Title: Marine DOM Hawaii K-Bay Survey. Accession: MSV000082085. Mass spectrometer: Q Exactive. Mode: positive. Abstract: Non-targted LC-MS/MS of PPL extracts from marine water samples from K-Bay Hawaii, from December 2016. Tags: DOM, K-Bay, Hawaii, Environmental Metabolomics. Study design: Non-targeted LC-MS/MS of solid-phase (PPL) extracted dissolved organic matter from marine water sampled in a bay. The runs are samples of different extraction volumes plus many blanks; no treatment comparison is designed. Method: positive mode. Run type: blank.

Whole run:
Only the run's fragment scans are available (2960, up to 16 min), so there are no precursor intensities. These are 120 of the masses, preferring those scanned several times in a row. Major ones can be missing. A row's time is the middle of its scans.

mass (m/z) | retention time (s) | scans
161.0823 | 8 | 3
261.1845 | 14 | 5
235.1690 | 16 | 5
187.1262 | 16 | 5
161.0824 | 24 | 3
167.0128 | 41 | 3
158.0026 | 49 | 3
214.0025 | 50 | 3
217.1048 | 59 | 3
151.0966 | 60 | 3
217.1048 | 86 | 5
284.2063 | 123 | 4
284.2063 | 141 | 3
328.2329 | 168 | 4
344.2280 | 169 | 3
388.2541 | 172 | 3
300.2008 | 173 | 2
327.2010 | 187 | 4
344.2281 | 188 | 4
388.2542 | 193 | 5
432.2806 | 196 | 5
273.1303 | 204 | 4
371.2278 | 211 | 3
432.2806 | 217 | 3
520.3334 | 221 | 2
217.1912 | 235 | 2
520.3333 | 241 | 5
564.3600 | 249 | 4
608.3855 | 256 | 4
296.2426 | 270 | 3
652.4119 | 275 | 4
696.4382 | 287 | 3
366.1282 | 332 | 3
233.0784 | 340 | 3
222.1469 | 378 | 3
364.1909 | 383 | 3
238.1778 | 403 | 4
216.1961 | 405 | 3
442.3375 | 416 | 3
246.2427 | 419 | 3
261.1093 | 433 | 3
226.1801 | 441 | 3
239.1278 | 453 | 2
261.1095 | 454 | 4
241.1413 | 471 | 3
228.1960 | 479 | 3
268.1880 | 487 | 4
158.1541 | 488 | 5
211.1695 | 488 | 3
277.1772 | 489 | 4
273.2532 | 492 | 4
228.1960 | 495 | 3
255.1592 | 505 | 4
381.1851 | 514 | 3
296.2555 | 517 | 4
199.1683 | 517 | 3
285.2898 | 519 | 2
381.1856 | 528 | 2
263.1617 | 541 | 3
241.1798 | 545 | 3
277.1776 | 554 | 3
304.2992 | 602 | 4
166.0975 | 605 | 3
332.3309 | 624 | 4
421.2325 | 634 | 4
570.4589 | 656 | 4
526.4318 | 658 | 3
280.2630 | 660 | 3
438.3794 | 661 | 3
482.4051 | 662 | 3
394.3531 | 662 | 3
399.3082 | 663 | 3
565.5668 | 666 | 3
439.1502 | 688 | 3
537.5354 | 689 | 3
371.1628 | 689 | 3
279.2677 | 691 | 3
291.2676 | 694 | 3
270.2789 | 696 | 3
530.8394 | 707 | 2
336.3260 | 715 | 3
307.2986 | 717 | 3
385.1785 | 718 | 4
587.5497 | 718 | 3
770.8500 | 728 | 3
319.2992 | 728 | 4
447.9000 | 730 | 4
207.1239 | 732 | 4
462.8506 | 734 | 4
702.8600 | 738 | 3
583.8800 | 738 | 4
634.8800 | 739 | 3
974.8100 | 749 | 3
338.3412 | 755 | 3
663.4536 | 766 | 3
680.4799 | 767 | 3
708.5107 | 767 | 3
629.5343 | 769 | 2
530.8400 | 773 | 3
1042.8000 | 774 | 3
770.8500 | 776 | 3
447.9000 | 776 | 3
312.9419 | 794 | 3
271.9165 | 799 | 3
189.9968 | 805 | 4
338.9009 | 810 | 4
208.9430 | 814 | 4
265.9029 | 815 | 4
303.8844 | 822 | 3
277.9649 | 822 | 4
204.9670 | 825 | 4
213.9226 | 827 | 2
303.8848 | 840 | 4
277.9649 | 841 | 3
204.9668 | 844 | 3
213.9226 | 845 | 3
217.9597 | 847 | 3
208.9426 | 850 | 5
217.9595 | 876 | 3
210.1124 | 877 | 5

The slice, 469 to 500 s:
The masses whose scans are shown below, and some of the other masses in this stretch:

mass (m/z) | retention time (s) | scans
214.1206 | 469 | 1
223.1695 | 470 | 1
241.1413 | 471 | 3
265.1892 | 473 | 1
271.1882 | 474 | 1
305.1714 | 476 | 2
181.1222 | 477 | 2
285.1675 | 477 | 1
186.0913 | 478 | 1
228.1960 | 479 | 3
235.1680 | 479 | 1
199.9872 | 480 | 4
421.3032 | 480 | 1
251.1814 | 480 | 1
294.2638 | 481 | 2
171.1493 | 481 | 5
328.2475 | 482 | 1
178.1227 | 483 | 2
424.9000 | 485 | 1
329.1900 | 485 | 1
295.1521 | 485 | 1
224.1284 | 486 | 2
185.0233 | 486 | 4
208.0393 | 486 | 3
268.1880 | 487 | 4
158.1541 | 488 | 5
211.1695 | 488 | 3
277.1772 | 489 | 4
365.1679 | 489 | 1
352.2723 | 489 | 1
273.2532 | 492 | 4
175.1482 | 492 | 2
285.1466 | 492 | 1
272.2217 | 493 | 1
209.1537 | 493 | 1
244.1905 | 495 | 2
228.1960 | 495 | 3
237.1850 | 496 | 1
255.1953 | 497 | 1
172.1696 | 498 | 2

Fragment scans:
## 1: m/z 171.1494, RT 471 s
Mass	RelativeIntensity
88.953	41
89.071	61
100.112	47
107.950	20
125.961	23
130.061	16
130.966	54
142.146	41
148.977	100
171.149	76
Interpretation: Ion C9H19N2O+, likely [M+H]+ of C9H18N2O; structure open. Much of the strong signal is not assigned to this ion.

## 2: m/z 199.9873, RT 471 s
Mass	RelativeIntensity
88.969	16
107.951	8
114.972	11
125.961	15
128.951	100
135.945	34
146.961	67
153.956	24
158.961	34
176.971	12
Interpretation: Likely inorganic or metal-containing ion.

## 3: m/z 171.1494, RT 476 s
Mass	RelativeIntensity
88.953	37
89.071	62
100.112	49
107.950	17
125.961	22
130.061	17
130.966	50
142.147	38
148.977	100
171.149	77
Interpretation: Ion C9H19N2O+, likely [M+H]+ of C9H18N2O; structure open. Much of the strong signal is not assigned to this ion.

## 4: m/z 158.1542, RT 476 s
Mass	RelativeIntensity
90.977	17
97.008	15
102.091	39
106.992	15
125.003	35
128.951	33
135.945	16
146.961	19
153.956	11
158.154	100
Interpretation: Best ion formula, uncertain: C9H20NO+. Much of the strong signal is not assigned to this ion.

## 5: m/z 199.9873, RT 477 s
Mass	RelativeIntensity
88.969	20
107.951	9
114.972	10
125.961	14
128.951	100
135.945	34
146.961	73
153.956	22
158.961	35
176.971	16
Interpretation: Likely inorganic or metal-containing ion.

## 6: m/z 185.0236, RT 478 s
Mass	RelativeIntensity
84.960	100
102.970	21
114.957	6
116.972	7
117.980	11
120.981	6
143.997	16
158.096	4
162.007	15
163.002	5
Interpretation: Likely calcium adduct ion: CaC5H9N2O3+.

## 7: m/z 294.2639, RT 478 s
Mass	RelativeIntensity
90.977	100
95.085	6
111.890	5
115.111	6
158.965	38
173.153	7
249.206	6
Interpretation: The ion is C15H36NO4+. A better scan would help confirm this. Much of the strong signal is not assigned to this ion.

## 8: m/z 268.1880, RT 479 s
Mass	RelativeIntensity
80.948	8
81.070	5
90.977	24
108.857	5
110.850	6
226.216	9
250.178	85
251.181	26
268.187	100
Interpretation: Precursor loses H2O to 250.178.

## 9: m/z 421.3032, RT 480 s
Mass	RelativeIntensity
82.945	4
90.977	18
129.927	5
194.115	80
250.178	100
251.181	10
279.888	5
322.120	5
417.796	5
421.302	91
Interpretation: Best ion formula, uncertain: C22H42N2NaO4+.

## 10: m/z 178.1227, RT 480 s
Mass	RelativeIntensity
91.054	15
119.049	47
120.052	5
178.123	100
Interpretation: The ion is C11H16NO+.

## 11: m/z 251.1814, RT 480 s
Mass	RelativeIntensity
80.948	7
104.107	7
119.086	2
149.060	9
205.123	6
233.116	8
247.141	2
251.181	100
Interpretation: Low-mass fragments fit 119.086 C9H11+.

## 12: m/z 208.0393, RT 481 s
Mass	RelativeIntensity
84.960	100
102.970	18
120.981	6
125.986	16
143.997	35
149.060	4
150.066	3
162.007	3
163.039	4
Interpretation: Likely calcium adduct ion: CaC7H10N3O2+.

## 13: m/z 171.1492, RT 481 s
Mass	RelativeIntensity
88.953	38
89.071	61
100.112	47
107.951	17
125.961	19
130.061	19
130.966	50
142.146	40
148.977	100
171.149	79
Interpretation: Ion C9H19N2O+, likely [M+H]+ of C9H18N2O; structure open. Much of the strong signal is not assigned to this ion.

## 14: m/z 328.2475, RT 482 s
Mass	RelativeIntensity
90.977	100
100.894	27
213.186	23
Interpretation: Best ion formula, uncertain: C18H34NO4+. Much of the strong signal is not assigned to this ion.

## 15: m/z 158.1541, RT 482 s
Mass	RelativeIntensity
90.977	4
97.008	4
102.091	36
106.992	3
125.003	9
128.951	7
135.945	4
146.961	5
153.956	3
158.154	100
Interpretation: Best ion formula, uncertain: C9H20NO+.

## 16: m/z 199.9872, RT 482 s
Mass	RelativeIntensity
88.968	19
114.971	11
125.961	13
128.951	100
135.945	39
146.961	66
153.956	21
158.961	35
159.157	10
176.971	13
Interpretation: Likely inorganic or metal-containing ion.

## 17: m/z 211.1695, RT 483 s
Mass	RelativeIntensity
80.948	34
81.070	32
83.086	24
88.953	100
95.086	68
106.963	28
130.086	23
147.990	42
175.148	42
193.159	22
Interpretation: The ion is C13H23O2+. This ion alone may not settle the call.

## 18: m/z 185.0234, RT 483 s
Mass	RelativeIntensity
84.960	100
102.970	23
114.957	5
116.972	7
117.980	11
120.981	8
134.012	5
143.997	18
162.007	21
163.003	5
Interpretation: Likely calcium adduct ion: CaC5H9N2O3+. A better scan would help confirm this.

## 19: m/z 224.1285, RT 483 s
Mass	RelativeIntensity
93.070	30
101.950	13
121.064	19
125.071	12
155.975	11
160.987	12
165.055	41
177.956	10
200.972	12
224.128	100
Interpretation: The ion is C12H18NO3+.

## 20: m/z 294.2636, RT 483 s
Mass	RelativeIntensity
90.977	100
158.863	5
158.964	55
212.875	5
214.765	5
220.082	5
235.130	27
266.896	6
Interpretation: The ion is C15H36NO4+. A better scan would help confirm this. Much of the strong signal is not assigned to this ion.

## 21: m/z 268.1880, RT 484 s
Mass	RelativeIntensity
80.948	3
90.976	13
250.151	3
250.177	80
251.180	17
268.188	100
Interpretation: Tentative formulas, best first: C10H26N3O5+, score 0.21. Precursor loses H2O to 250.177.

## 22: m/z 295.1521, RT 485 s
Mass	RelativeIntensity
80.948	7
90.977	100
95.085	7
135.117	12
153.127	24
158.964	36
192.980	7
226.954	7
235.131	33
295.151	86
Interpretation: Likely inorganic or metal-containing ion.

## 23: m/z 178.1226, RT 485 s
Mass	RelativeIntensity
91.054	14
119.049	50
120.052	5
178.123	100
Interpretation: The ion is C11H16NO+.

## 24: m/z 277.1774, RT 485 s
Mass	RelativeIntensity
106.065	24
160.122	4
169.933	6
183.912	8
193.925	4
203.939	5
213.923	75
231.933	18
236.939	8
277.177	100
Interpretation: Best ion formula, uncertain: C15H26NaO3+. This ion alone may not settle the call. Much of the strong signal is not assigned to this ion.

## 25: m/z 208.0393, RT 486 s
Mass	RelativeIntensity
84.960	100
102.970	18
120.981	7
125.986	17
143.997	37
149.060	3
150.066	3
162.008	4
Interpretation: Likely calcium adduct ion: CaC7H10N3O2+.

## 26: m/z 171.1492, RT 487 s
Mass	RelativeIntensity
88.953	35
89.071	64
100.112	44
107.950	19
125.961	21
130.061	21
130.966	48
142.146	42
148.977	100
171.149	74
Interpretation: Ion C9H19N2O+, likely [M+H]+ of C9H18N2O; structure open. Much of the strong signal is not assigned to this ion.

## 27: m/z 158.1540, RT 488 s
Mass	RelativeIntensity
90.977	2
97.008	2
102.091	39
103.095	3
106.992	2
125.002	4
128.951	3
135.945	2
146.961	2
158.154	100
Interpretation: Ion C9H20NO+, likely [M+H]+ of C9H19NO; structure open.

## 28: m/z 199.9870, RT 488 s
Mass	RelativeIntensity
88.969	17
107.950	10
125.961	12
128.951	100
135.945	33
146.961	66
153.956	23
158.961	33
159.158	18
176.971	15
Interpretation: Likely inorganic or metal-containing ion.

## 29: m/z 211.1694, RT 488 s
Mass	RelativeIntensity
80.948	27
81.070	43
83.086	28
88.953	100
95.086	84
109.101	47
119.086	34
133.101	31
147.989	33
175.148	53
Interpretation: The ion is C13H23O2+.

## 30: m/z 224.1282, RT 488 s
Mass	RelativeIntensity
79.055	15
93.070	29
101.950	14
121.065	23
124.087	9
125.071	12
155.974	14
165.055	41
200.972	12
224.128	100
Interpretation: The ion is C12H18NO3+.

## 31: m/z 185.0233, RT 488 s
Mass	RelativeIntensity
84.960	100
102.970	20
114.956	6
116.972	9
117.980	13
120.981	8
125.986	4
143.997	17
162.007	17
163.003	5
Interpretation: Likely calcium adduct ion: CaC5H9N2O3+.

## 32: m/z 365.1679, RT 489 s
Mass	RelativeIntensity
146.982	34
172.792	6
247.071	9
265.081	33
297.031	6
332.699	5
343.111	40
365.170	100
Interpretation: Best ion formula, uncertain: C14H31NaO7P+. A better scan would help confirm this.

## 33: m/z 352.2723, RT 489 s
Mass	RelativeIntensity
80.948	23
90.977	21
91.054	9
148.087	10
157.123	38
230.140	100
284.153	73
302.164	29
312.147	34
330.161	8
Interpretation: Low-mass fragments fit 91.054 C7H7+.

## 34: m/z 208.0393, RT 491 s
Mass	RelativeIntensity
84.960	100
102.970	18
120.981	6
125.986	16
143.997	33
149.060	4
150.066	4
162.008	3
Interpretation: Likely calcium adduct ion: CaC7H10N3O2+.

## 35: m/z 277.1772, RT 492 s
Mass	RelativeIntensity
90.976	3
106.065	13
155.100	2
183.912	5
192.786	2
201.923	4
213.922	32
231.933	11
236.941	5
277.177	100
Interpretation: The ion is C15H26NaO3+. This ion alone may not settle the call.

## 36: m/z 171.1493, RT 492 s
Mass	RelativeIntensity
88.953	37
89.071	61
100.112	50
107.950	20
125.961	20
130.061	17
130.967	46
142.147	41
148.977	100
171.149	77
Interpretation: Ion C9H19N2O+, likely [M+H]+ of C9H18N2O; structure open. Much of the strong signal is not assigned to this ion.

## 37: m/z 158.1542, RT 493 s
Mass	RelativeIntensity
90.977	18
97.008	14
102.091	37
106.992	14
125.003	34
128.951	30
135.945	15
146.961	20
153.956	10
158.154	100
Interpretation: Best ion formula, uncertain: C9H20NO+. Much of the strong signal is not assigned to this ion.

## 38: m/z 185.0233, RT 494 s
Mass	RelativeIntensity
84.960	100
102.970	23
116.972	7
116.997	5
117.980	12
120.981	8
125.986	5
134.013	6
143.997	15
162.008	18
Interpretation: Likely calcium adduct ion: CaC5H9N2O3+.

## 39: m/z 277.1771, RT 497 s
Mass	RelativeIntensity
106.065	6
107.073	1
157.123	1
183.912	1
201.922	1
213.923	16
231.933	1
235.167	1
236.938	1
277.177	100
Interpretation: The ion is C15H26NaO3+. This ion alone may not settle the call.

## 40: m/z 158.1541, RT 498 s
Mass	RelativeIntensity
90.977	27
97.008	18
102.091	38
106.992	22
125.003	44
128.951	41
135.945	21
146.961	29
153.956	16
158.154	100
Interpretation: Best ion formula, uncertain: C9H20NO+. Much of the strong signal is not assigned to this ion.

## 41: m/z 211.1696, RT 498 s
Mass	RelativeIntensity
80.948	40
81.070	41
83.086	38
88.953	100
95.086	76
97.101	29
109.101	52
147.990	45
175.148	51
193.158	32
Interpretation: The ion is C13H23O2+.

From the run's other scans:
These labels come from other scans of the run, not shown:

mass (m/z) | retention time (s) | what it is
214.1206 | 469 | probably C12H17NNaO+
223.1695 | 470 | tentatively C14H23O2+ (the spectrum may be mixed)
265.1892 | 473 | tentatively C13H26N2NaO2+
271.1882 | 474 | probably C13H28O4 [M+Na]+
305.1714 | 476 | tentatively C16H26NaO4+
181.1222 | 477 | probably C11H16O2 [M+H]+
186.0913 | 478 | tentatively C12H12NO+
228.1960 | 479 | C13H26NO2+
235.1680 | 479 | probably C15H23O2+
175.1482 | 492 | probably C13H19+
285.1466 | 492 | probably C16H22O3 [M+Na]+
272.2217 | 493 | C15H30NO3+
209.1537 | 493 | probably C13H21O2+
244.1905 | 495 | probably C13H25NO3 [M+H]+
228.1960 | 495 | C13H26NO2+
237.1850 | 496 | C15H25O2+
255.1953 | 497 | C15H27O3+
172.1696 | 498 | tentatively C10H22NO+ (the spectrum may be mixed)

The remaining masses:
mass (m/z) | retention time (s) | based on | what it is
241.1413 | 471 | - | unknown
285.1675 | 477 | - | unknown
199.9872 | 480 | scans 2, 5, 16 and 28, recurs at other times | probably an inorganic or metal-containing ion (perhaps background, or a peak's tail)
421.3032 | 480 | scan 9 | tentatively C22H42N2NaO4+
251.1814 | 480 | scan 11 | unknown
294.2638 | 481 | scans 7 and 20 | probably C15H36NO4+ (the spectrum may be mixed)
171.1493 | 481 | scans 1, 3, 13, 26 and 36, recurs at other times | probably C9H18N2O [M+H]+ (the spectrum may be mixed) (perhaps background, or a peak's tail)
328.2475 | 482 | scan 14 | tentatively C18H34NO4+ (the spectrum may be mixed)
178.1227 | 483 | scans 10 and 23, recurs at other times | C11H16NO+ (perhaps background, or a peak's tail)
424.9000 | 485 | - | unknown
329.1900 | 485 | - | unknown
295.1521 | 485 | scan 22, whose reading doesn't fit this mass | unknown
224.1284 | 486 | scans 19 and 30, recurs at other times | C12H18NO3+ (perhaps background, or a peak's tail)
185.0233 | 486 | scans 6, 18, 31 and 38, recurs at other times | probably a calcium adduct ion (perhaps background, or a peak's tail)
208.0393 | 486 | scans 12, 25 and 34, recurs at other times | probably a calcium adduct ion (perhaps background, or a peak's tail)
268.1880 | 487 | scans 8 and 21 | unknown
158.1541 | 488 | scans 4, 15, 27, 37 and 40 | probably C9H19NO [M+H]+
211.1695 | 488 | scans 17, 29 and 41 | probably C13H23O2+
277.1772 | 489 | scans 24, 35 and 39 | tentatively C15H26NaO3+ (the spectrum may be mixed)
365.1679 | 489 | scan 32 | tentatively C14H31NaO7P+
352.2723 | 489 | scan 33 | unknown
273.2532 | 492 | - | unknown